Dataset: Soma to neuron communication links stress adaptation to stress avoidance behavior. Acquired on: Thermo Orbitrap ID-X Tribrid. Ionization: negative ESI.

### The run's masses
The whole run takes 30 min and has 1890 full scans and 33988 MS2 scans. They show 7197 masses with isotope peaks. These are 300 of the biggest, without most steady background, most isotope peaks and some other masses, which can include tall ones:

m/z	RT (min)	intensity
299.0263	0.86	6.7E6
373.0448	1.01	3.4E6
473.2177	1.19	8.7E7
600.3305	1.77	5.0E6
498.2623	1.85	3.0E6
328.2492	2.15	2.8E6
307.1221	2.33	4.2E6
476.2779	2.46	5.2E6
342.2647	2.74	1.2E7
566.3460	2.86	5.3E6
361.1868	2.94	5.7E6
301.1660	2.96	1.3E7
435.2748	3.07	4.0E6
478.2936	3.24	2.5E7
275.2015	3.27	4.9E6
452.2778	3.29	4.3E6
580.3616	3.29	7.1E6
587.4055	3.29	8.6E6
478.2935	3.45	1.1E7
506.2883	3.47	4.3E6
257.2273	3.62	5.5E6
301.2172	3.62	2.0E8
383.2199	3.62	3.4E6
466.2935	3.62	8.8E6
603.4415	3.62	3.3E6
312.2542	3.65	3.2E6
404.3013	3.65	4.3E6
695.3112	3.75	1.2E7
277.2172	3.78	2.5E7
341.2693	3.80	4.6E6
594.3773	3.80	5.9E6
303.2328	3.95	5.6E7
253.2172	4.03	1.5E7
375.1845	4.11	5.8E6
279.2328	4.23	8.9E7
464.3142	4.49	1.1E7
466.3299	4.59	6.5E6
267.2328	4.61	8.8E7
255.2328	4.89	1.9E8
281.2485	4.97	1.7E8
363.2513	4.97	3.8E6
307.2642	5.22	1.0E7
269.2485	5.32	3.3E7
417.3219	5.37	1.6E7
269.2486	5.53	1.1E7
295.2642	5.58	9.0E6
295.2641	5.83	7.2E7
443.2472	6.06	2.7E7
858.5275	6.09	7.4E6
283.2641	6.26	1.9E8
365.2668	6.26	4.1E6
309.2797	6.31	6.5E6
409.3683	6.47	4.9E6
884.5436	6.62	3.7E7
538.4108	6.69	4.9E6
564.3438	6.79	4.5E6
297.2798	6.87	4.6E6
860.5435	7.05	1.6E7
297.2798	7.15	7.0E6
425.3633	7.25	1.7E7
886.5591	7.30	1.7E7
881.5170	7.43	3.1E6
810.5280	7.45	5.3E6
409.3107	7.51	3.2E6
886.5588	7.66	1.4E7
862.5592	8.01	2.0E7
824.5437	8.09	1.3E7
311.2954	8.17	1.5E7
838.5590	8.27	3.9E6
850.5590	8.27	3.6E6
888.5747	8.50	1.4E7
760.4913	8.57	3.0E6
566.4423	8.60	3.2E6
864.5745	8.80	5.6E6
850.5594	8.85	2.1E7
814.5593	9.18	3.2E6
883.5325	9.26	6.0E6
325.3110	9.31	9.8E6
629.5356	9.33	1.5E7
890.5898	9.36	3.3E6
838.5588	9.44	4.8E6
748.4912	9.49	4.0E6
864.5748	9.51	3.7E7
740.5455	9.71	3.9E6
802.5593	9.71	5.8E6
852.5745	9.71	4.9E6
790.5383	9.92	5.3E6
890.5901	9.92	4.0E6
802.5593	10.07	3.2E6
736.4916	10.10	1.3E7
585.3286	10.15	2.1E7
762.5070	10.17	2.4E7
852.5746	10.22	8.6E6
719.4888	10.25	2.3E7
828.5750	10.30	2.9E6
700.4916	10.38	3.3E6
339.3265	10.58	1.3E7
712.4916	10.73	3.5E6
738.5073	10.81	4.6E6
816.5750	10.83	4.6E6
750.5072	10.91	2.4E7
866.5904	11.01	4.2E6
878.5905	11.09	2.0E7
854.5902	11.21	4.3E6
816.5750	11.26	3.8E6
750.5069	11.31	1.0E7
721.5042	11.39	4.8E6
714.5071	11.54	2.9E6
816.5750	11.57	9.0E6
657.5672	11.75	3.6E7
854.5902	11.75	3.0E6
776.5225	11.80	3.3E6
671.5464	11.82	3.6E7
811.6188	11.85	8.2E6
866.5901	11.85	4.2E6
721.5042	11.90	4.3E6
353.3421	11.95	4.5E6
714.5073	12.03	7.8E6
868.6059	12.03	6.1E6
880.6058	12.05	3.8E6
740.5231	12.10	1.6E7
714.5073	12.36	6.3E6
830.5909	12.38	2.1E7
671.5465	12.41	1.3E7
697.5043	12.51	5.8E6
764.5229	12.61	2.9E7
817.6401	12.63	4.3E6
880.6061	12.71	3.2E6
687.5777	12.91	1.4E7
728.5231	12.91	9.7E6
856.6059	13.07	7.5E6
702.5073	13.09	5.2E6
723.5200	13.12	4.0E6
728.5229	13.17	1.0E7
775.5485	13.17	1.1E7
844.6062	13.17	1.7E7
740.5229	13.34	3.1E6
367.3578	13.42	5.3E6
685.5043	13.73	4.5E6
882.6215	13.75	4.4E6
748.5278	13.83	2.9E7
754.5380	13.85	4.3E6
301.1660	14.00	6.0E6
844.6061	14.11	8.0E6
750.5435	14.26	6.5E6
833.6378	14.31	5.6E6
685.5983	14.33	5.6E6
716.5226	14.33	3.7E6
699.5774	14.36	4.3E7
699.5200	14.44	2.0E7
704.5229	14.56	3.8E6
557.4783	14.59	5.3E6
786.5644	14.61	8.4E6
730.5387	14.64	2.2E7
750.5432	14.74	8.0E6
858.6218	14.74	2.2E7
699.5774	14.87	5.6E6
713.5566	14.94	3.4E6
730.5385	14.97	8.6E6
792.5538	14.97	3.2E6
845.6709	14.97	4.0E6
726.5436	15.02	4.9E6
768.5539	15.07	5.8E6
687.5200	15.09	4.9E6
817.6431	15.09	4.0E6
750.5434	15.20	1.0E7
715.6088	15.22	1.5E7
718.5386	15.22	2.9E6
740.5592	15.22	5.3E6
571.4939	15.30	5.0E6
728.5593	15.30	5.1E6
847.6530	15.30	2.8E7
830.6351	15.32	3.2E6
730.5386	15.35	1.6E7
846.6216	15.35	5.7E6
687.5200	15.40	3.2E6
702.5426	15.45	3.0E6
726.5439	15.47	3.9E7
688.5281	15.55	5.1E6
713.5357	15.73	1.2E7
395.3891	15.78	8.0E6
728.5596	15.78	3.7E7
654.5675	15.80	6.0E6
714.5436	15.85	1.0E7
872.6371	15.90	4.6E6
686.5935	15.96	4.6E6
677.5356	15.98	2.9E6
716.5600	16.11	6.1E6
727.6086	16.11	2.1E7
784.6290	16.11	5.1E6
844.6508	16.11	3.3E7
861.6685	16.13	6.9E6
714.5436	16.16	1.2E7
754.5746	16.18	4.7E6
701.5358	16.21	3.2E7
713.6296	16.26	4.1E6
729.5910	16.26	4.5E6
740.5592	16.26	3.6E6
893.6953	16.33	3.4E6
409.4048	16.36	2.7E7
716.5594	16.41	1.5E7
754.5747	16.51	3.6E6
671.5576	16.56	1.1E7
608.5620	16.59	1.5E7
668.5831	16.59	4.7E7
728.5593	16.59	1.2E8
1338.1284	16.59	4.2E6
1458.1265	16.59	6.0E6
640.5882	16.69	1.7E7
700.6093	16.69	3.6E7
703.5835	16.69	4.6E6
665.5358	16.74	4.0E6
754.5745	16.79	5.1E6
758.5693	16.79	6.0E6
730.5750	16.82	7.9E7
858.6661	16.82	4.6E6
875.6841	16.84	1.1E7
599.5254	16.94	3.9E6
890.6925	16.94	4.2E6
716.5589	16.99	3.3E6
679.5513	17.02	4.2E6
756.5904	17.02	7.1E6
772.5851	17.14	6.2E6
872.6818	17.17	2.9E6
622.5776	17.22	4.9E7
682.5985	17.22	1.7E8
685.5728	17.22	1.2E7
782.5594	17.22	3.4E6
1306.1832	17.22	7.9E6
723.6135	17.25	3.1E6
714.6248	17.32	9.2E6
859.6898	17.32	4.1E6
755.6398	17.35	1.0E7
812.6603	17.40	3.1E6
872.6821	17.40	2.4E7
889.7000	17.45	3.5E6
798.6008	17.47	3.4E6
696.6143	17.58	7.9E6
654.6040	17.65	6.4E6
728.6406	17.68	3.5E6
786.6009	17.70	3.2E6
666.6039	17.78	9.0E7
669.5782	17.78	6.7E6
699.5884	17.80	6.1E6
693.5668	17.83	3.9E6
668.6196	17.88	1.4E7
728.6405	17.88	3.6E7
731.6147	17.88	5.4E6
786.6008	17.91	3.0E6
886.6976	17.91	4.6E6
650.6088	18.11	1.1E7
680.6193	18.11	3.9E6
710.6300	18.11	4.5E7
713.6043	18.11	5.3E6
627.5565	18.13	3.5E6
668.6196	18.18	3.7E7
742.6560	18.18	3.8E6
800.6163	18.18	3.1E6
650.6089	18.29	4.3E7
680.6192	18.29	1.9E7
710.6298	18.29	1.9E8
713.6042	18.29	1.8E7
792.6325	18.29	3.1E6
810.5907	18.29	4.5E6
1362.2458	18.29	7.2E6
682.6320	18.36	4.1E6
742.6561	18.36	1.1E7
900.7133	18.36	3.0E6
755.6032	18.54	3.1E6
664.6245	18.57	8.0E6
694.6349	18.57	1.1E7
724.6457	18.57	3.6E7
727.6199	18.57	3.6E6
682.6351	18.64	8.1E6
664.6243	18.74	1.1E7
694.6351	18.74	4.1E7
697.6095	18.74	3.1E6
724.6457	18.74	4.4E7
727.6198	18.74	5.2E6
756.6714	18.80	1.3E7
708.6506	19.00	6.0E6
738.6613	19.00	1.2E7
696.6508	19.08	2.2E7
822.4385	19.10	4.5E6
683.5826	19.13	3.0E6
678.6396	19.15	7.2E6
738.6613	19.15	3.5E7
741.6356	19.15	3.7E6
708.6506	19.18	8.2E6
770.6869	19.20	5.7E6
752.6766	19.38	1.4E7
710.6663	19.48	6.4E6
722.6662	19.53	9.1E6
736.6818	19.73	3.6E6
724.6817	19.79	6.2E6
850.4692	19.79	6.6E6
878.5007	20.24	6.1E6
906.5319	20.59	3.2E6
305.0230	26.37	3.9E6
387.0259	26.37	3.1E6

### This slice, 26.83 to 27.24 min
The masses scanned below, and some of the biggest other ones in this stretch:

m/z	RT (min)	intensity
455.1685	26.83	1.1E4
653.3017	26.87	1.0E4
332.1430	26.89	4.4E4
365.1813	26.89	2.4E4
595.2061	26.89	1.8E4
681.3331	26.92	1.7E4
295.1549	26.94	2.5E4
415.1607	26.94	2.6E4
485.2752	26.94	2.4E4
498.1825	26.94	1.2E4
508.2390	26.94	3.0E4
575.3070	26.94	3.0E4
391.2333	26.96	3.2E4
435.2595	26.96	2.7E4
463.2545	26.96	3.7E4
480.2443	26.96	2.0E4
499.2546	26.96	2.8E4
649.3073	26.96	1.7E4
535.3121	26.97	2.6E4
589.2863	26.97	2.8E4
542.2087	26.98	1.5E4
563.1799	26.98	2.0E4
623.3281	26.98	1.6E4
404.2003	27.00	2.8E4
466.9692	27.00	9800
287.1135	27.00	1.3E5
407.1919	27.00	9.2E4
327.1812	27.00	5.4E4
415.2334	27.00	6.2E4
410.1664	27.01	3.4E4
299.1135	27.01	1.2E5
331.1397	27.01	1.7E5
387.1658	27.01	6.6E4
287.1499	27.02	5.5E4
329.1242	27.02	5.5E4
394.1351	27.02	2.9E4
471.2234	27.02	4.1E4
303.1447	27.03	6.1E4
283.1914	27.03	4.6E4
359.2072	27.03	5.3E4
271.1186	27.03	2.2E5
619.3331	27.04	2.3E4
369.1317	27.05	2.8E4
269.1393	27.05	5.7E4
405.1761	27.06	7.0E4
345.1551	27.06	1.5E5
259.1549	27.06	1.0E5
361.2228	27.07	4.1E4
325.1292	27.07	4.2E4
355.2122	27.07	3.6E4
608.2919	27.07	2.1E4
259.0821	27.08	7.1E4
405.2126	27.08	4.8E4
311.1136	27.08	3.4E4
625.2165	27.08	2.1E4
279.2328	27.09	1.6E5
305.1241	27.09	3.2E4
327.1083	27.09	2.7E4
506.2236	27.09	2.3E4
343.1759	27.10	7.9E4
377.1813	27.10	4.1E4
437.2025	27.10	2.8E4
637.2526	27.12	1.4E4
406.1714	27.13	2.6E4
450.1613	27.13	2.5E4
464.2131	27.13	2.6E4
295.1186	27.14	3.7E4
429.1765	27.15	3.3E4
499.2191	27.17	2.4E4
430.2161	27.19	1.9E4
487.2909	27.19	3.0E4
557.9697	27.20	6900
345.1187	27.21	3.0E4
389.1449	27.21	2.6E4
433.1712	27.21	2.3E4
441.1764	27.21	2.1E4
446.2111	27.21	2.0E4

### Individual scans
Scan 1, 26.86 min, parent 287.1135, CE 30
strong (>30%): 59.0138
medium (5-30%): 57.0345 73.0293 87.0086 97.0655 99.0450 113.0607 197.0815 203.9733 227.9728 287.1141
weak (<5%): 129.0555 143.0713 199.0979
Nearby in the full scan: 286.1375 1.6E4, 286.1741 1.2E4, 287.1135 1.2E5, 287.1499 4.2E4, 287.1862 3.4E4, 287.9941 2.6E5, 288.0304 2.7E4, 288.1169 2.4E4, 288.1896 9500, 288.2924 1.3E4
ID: Tentative composition C13H19O7-. Estimated probability 0.88.
Fragment ions: 287.1141: C13H19O7- precursor; 199.0979: C10H15O4- (C3H4O3 lost); 197.0815: C10H13O4- (C3H6O3 lost); 143.0713: C7H11O3-; 129.0555: C6H9O3-; 113.0607: C6H9O2-; 99.0450: C5H7O2-; 97.0655: C6H9O-; 87.0086: C3H3O3-; 73.0293: C3H5O2-; 59.0138: C2H3O2-; 57.0345: C3H5O-

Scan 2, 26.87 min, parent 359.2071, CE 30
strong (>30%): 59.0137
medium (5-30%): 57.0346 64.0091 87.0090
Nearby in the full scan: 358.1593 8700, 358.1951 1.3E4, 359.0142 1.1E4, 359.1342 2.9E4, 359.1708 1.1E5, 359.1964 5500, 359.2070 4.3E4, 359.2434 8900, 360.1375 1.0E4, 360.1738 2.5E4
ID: Ion formula C18H31O7-; adduct and structure open. Estimated probability 0.98.
Fragment ions: 87.0090: C3H3O3-; 59.0137: C2H3O2-; 57.0346: C3H5O-

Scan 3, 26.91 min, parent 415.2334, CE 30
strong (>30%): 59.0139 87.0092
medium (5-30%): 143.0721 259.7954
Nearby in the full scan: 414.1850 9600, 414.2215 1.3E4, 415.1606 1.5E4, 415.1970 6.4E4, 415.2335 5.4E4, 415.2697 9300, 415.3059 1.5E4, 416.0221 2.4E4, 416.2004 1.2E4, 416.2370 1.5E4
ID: Ion formula C21H35O8-; adduct and structure open. Estimated probability 0.93.
Fragment ions: 143.0721: C7H11O3-; 87.0092: C3H3O3-; 59.0139: C2H3O2-

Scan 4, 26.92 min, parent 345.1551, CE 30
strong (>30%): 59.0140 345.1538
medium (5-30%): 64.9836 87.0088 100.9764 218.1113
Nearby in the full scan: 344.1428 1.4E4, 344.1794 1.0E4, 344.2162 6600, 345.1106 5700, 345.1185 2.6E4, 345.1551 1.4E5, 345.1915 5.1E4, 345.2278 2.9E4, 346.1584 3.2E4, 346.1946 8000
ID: Tentative composition C16H25O8-. Estimated probability 0.79.
Fragment ions: 345.1538: C16H25O8- precursor; 87.0088: C3H3O3-; 59.0140: C2H3O2-

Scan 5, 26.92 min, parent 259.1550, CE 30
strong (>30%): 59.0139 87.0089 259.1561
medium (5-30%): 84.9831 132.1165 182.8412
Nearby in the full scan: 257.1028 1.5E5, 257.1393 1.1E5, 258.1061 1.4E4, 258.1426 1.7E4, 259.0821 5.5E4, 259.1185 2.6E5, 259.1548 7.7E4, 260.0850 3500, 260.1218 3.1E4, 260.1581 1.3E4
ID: Tentative composition C13H23O5-. Estimated probability 0.87. The spectrum may be mixed.
Fragment ions: 259.1561: C13H23O5- precursor; 87.0089: C3H3O3-; 59.0139: C2H3O2-

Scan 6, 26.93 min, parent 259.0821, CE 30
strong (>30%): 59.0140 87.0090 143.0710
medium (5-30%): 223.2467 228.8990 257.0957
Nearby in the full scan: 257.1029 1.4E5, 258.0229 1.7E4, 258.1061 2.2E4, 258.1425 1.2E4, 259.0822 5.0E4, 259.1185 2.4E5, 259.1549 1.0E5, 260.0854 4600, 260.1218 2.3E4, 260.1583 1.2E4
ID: Ion formula C11H15O7-; adduct and structure open. Estimated probability 0.99.
Fragment ions: 143.0710: C7H11O3-; 87.0090: C3H3O3-; 59.0140: C2H3O2-

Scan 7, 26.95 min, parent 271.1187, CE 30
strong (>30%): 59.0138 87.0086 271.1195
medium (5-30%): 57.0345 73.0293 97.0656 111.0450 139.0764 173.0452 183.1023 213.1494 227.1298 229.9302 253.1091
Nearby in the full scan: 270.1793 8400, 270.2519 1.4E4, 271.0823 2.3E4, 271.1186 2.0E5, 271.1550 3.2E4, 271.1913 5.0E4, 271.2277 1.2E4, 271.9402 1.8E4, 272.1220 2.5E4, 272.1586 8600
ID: Ion formula C13H19O6-; adduct and structure open. Estimated probability 0.98.
Fragment ions: 271.1195: C13H19O6- precursor; 183.1023: C10H15O3- (C3H4O3 lost); 173.0452: C7H9O5- (C6H10O lost); 139.0764: C8H11O2-; 111.0450: C6H7O2-; 97.0656: C6H9O-; 87.0086: C3H3O3-; 73.0293: C3H5O2-; 59.0138: C2H3O2-; 57.0345: C3H5O-

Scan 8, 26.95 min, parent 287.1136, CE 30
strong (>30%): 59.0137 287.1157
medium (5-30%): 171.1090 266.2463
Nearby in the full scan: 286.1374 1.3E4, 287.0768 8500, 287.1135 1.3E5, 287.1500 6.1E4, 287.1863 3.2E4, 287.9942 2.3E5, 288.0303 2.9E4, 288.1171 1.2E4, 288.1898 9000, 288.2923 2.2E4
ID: Tentative composition C13H19O7-. Estimated probability 0.54.
Fragment ions: 287.1157: C13H19O7- precursor; 59.0137: C2H3O2-

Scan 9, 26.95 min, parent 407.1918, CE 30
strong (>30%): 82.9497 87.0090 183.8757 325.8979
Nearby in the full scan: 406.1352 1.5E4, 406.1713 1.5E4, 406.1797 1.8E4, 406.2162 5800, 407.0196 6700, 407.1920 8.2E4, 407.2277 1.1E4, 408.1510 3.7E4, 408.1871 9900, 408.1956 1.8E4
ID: Tentative composition C18H31O10-. Some main peaks are unassigned, so the spectrum may be mixed.

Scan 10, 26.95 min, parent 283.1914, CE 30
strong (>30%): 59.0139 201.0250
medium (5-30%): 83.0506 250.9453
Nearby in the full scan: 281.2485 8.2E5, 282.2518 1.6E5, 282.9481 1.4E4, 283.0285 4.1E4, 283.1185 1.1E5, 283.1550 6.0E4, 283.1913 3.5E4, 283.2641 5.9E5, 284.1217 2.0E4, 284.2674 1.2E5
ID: Tentative composition C16H27O4-. A better scan would help confirm this. The spectrum may be mixed.

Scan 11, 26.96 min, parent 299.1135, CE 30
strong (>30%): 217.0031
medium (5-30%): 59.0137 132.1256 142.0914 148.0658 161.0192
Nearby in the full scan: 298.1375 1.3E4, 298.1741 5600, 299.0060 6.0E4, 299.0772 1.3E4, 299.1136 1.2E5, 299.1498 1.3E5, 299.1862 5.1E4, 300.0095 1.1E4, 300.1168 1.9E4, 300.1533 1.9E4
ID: Tentative composition C14H19O7-. Another ion of the same compound would help confirm this. Some main peaks are unassigned, so the spectrum may be mixed. The spectrum may be mixed.

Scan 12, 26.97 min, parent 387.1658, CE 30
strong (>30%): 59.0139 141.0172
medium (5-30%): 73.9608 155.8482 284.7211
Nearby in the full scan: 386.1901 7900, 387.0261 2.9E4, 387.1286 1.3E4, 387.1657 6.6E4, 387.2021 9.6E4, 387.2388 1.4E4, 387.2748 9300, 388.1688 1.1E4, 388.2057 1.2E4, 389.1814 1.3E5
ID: Tentative composition C18H27O9-. Some main peaks are unassigned, so the spectrum may be mixed. The spectrum may be mixed.

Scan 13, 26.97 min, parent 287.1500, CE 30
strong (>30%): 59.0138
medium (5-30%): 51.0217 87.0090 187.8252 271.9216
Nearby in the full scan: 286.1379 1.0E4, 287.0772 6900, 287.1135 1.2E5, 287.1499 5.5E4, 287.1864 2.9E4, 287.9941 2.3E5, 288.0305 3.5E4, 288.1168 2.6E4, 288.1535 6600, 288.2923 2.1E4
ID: Ion formula C14H23O6-; adduct and structure open. Estimated probability 0.94.
Fragment ions: 87.0090: C3H3O3-; 59.0138: C2H3O2-

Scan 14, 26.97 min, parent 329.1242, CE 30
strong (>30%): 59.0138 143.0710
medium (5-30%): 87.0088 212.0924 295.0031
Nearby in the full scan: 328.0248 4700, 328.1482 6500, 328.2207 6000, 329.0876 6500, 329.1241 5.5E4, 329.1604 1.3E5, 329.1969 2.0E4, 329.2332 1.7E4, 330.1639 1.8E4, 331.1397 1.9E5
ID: Tentative composition C15H21O8-. Estimated probability 0.54. The spectrum may be mixed.
Fragment ions: 143.0710: C7H11O3-; 87.0088: C3H3O3-; 59.0138: C2H3O2-

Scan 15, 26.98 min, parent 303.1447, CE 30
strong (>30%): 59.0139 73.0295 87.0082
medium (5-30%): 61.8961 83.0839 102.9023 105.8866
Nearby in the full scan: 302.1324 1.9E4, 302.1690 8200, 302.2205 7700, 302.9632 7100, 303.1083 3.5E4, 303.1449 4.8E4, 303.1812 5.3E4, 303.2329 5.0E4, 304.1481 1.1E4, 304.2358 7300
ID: Tentative composition C14H23O7-. Estimated probability 0.57. The spectrum may be mixed.
Fragment ions: 87.0082: C3H3O3-; 73.0295: C3H5O2-; 59.0139: C2H3O2-

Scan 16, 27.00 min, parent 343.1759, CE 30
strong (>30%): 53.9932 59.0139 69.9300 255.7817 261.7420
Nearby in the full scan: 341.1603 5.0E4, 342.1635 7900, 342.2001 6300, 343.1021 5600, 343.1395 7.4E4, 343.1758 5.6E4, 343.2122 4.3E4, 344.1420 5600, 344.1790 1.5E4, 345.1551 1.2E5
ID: Tentative composition C17H27O7-. Some main peaks are unassigned, so the spectrum may be mixed. The spectrum may be mixed.

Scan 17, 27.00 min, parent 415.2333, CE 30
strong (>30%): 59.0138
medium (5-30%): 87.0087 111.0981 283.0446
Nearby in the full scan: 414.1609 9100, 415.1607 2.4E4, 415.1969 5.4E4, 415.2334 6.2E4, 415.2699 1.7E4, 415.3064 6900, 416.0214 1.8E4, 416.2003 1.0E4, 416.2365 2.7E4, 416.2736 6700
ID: Ion formula C21H35O8-; adduct and structure open. Estimated probability 0.90.
Fragment ions: 87.0087: C3H3O3-; 59.0138: C2H3O2-

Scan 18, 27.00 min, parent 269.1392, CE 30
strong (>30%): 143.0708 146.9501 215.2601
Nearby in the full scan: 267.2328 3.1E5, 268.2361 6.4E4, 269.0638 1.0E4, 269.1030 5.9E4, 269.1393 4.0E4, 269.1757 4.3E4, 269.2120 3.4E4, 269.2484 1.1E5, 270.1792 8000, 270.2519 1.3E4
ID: Ion formula C14H21O5-; adduct and structure open. The spectrum may be mixed.

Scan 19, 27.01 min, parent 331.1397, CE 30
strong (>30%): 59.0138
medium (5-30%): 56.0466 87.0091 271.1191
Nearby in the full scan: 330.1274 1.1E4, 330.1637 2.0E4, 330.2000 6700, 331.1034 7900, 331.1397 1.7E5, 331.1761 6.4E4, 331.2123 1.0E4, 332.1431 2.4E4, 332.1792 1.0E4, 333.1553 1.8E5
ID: Ion formula C15H23O8-; adduct and structure open. Estimated probability 0.99.
Fragment ions: 271.1191: C13H19O6- (C2H4O2 lost); 87.0091: C3H3O3-; 59.0138: C2H3O2-

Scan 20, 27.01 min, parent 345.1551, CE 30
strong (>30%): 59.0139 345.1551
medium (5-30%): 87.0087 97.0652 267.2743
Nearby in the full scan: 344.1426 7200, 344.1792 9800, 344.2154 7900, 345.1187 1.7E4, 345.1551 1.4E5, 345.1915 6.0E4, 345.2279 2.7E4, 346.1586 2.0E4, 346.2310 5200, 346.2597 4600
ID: Ion formula C16H25O8-; adduct and structure open. Estimated probability 0.97.
Fragment ions: 345.1551: C16H25O8- precursor; 97.0652: C6H9O-; 87.0087: C3H3O3-; 59.0139: C2H3O2-

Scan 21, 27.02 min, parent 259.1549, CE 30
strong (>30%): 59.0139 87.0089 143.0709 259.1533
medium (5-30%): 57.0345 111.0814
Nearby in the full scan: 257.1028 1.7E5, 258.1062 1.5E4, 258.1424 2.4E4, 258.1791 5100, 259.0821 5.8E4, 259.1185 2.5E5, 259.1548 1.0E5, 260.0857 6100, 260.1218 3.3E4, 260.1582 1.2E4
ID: Ion formula C13H23O5-; adduct and structure open. Estimated probability 0.99.
Fragment ions: 259.1533: C13H23O5- precursor; 143.0709: C7H11O3-; 111.0814: C7H11O-; 87.0089: C3H3O3-; 59.0139: C2H3O2-; 57.0345: C3H5O-

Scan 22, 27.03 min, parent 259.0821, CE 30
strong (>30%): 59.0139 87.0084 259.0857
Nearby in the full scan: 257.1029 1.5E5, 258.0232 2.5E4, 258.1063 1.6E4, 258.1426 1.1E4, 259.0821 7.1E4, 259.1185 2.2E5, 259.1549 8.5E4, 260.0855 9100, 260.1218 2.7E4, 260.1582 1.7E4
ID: Ion formula C11H15O7-; adduct and structure open. Estimated probability 0.99.
Fragment ions: 87.0084: C3H3O3-; 59.0139: C2H3O2-

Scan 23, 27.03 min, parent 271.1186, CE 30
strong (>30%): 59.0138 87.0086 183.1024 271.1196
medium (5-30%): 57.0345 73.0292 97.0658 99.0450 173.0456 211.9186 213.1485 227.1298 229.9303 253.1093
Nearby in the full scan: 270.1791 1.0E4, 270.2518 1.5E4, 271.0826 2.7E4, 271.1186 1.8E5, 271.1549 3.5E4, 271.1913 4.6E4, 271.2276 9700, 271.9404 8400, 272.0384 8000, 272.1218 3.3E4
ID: Ion formula C13H19O6-; adduct and structure open. Estimated probability 0.98.
Fragment ions: 271.1196: C13H19O6- precursor; 183.1024: C10H15O3- (C3H4O3 lost); 173.0456: C7H9O5- (C6H10O lost); 99.0450: C5H7O2-; 97.0658: C6H9O-; 87.0086: C3H3O3-; 73.0292: C3H5O2-; 59.0138: C2H3O2-; 57.0345: C3H5O-

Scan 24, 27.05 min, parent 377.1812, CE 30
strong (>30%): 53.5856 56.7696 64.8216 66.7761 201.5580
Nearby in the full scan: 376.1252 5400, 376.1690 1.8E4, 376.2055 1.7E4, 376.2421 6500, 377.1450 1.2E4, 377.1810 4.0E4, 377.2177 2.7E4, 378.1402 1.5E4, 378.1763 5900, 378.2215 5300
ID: Tentative composition C17H29O9-. A better scan would help confirm this. Some main peaks are unassigned, so the spectrum may be mixed.

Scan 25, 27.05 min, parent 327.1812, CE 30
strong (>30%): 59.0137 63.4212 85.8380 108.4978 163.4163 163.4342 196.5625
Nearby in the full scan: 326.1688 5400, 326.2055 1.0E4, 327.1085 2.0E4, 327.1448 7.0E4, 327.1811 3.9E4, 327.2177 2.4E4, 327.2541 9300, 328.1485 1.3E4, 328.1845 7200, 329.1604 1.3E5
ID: Tentative composition C17H27O6-. A better scan would help confirm this. Some main peaks are unassigned, so the spectrum may be mixed. The spectrum may be mixed.

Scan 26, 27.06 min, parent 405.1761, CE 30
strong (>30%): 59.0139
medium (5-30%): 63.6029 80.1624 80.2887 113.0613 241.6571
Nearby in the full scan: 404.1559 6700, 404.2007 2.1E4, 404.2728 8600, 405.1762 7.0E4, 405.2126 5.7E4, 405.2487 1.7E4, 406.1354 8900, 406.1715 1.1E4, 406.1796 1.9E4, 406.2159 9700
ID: Tentative composition C18H29O10-. Estimated probability 0.83. The spectrum may be mixed.
Fragment ions: 113.0613: C6H9O2-; 59.0139: C2H3O2-

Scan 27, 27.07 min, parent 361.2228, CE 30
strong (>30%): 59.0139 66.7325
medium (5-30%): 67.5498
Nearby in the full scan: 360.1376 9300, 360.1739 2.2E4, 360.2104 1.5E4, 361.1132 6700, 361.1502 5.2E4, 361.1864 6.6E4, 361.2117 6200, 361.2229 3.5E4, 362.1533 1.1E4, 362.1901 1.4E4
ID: Ion formula C18H33O7-; adduct and structure open. A better scan would help confirm this. Estimated probability 0.97. The spectrum may be mixed.
Fragment ions: 59.0139: C2H3O2-

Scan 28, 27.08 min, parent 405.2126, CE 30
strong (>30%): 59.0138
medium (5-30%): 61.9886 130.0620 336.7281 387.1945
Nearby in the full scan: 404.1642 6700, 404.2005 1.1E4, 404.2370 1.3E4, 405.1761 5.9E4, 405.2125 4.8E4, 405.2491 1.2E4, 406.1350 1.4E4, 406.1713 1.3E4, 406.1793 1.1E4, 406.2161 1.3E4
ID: Tentative composition C19H33O9-. Some main peaks are unassigned, so the spectrum may be mixed. The spectrum may be mixed.

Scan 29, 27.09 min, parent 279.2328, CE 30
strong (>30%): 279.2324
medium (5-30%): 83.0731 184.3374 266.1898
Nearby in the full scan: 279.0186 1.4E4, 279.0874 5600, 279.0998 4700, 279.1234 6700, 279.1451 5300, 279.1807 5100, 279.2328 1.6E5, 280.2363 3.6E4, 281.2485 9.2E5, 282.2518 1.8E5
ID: Ion formula C18H31O2-; adduct and structure open. A better scan would help confirm this.

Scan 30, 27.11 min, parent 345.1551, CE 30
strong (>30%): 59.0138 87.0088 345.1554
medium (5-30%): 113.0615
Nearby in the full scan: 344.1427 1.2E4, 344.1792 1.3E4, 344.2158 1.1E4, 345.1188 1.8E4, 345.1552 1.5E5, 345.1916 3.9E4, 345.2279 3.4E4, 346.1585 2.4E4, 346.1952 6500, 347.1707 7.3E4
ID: Ion formula C16H25O8-; adduct and structure open. Estimated probability 0.97.
Fragment ions: 345.1554: C16H25O8- precursor; 113.0615: C6H9O2-; 87.0088: C3H3O3-; 59.0138: C2H3O2-

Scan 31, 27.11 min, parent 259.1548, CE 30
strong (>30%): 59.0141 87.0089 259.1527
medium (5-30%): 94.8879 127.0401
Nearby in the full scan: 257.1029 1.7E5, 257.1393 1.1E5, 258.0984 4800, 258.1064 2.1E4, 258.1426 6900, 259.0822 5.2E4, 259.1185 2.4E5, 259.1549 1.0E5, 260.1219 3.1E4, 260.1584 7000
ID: Ion formula C13H23O5-; adduct and structure open. Estimated probability 1.00.
Fragment ions: 259.1527: C13H23O5- precursor; 127.0401: C6H7O3-; 87.0089: C3H3O3-; 59.0141: C2H3O2-

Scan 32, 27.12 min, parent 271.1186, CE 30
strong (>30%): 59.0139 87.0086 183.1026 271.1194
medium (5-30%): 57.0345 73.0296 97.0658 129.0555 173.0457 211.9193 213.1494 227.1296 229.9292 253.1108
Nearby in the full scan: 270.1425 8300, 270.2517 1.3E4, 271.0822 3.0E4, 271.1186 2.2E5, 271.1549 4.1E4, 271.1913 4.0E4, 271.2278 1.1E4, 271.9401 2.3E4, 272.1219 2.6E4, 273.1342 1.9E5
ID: Ion formula C13H19O6-; adduct and structure open. Estimated probability 0.98.
Fragment ions: 271.1194: C13H19O6- precursor; 227.1296: C12H19O4- (CO2 lost); 183.1026: C10H15O3- (C3H4O3 lost); 173.0457: C7H9O5- (C6H10O lost); 129.0555: C6H9O3-; 97.0658: C6H9O-; 87.0086: C3H3O3-; 73.0296: C3H5O2-; 59.0139: C2H3O2-; 57.0345: C3H5O-

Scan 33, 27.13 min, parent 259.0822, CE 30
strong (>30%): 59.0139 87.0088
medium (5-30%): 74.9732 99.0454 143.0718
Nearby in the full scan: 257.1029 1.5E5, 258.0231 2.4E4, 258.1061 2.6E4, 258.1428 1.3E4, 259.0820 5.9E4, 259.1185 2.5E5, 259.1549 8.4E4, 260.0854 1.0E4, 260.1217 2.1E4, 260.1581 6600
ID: Ion formula C11H15O7-; adduct and structure open. Estimated probability 0.98.
Fragment ions: 143.0718: C7H11O3-; 99.0454: C5H7O2-; 87.0088: C3H3O3-; 59.0139: C2H3O2-

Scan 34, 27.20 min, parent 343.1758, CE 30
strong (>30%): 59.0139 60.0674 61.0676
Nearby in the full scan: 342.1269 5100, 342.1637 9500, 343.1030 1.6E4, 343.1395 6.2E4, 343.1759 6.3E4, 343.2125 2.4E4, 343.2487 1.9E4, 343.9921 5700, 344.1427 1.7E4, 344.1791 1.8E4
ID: Ion formula C17H27O7-; adduct and structure open. Estimated probability 0.93.
Fragment ions: 59.0139: C2H3O2-

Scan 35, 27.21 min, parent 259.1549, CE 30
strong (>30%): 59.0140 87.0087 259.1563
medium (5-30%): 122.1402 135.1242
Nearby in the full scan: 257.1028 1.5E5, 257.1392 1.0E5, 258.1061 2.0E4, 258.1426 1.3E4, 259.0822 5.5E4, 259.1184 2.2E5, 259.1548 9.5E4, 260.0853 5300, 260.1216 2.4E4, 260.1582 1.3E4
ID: Ion formula C13H23O5-; adduct and structure open. Estimated probability 0.98.
Fragment ions: 259.1563: C13H23O5- precursor; 87.0087: C3H3O3-; 59.0140: C2H3O2-

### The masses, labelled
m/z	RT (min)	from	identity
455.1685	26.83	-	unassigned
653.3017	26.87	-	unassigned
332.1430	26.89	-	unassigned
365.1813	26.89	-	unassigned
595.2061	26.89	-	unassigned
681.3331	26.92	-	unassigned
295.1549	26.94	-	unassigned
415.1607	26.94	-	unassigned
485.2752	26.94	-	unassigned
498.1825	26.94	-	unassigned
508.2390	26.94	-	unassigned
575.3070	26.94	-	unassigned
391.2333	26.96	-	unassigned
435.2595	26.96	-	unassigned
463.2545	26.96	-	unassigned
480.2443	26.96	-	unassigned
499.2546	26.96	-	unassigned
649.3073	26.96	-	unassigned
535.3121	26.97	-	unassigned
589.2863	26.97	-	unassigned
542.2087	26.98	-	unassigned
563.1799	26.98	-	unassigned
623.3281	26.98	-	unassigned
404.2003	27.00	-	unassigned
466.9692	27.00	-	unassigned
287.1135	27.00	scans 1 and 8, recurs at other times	tentatively C13H19O7- (perhaps background, or a peak's tail)
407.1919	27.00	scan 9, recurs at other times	tentatively C18H31O10- (the spectrum may be mixed) (perhaps background, or a peak's tail)
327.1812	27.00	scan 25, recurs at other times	tentatively C17H27O6- (the spectrum may be mixed) (perhaps background, or a peak's tail)
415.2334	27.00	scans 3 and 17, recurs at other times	C21H35O8- (perhaps background, or a peak's tail)
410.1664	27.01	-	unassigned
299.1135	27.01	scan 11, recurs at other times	tentatively C14H19O7- (the spectrum may be mixed) (perhaps background, or a peak's tail)
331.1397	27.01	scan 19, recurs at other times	C15H23O8- (perhaps background, or a peak's tail)
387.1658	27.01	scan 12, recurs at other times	tentatively C18H27O9- (the spectrum may be mixed) (perhaps background, or a peak's tail)
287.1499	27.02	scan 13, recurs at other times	C14H23O6- (perhaps background, or a peak's tail)
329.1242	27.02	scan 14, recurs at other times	tentatively C15H21O8- (the spectrum may be mixed) (perhaps background, or a peak's tail)
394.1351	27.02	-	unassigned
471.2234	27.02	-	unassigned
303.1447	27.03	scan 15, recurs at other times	tentatively C14H23O7- (the spectrum may be mixed) (perhaps background, or a peak's tail)
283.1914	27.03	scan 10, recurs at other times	tentatively C16H27O4- (the spectrum may be mixed) (perhaps background, or a peak's tail)
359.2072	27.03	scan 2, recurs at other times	C18H31O7- (perhaps background, or a peak's tail)
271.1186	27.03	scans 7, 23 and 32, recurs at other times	C13H19O6- (perhaps background, or a peak's tail)
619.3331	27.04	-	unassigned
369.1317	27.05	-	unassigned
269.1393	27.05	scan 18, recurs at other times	probably C14H21O5- (the spectrum may be mixed) (perhaps background, or a peak's tail)
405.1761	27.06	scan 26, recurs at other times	tentatively C18H29O10- (the spectrum may be mixed) (perhaps background, or a peak's tail)
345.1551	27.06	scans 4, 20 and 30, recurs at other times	tentatively C16H25O8- (perhaps background, or a peak's tail)
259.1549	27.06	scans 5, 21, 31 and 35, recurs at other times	tentatively C13H23O5- (the spectrum may be mixed) (perhaps background, or a peak's tail)
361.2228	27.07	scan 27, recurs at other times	probably C18H33O7- (the spectrum may be mixed) (perhaps background, or a peak's tail)
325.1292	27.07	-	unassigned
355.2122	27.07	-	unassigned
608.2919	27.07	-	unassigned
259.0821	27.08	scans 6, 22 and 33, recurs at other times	C11H15O7- (perhaps background, or a peak's tail)
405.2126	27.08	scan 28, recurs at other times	tentatively C19H33O9- (the spectrum may be mixed) (perhaps background, or a peak's tail)
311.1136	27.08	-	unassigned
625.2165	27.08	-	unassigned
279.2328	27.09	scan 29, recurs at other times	probably C18H31O2- (perhaps background, or a peak's tail)
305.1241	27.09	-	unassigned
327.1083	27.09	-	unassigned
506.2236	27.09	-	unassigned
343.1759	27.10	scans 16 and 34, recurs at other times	tentatively C17H27O7- (the spectrum may be mixed) (perhaps background, or a peak's tail)
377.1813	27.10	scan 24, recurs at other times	tentatively C17H29O9- (the spectrum may be mixed) (perhaps background, or a peak's tail)
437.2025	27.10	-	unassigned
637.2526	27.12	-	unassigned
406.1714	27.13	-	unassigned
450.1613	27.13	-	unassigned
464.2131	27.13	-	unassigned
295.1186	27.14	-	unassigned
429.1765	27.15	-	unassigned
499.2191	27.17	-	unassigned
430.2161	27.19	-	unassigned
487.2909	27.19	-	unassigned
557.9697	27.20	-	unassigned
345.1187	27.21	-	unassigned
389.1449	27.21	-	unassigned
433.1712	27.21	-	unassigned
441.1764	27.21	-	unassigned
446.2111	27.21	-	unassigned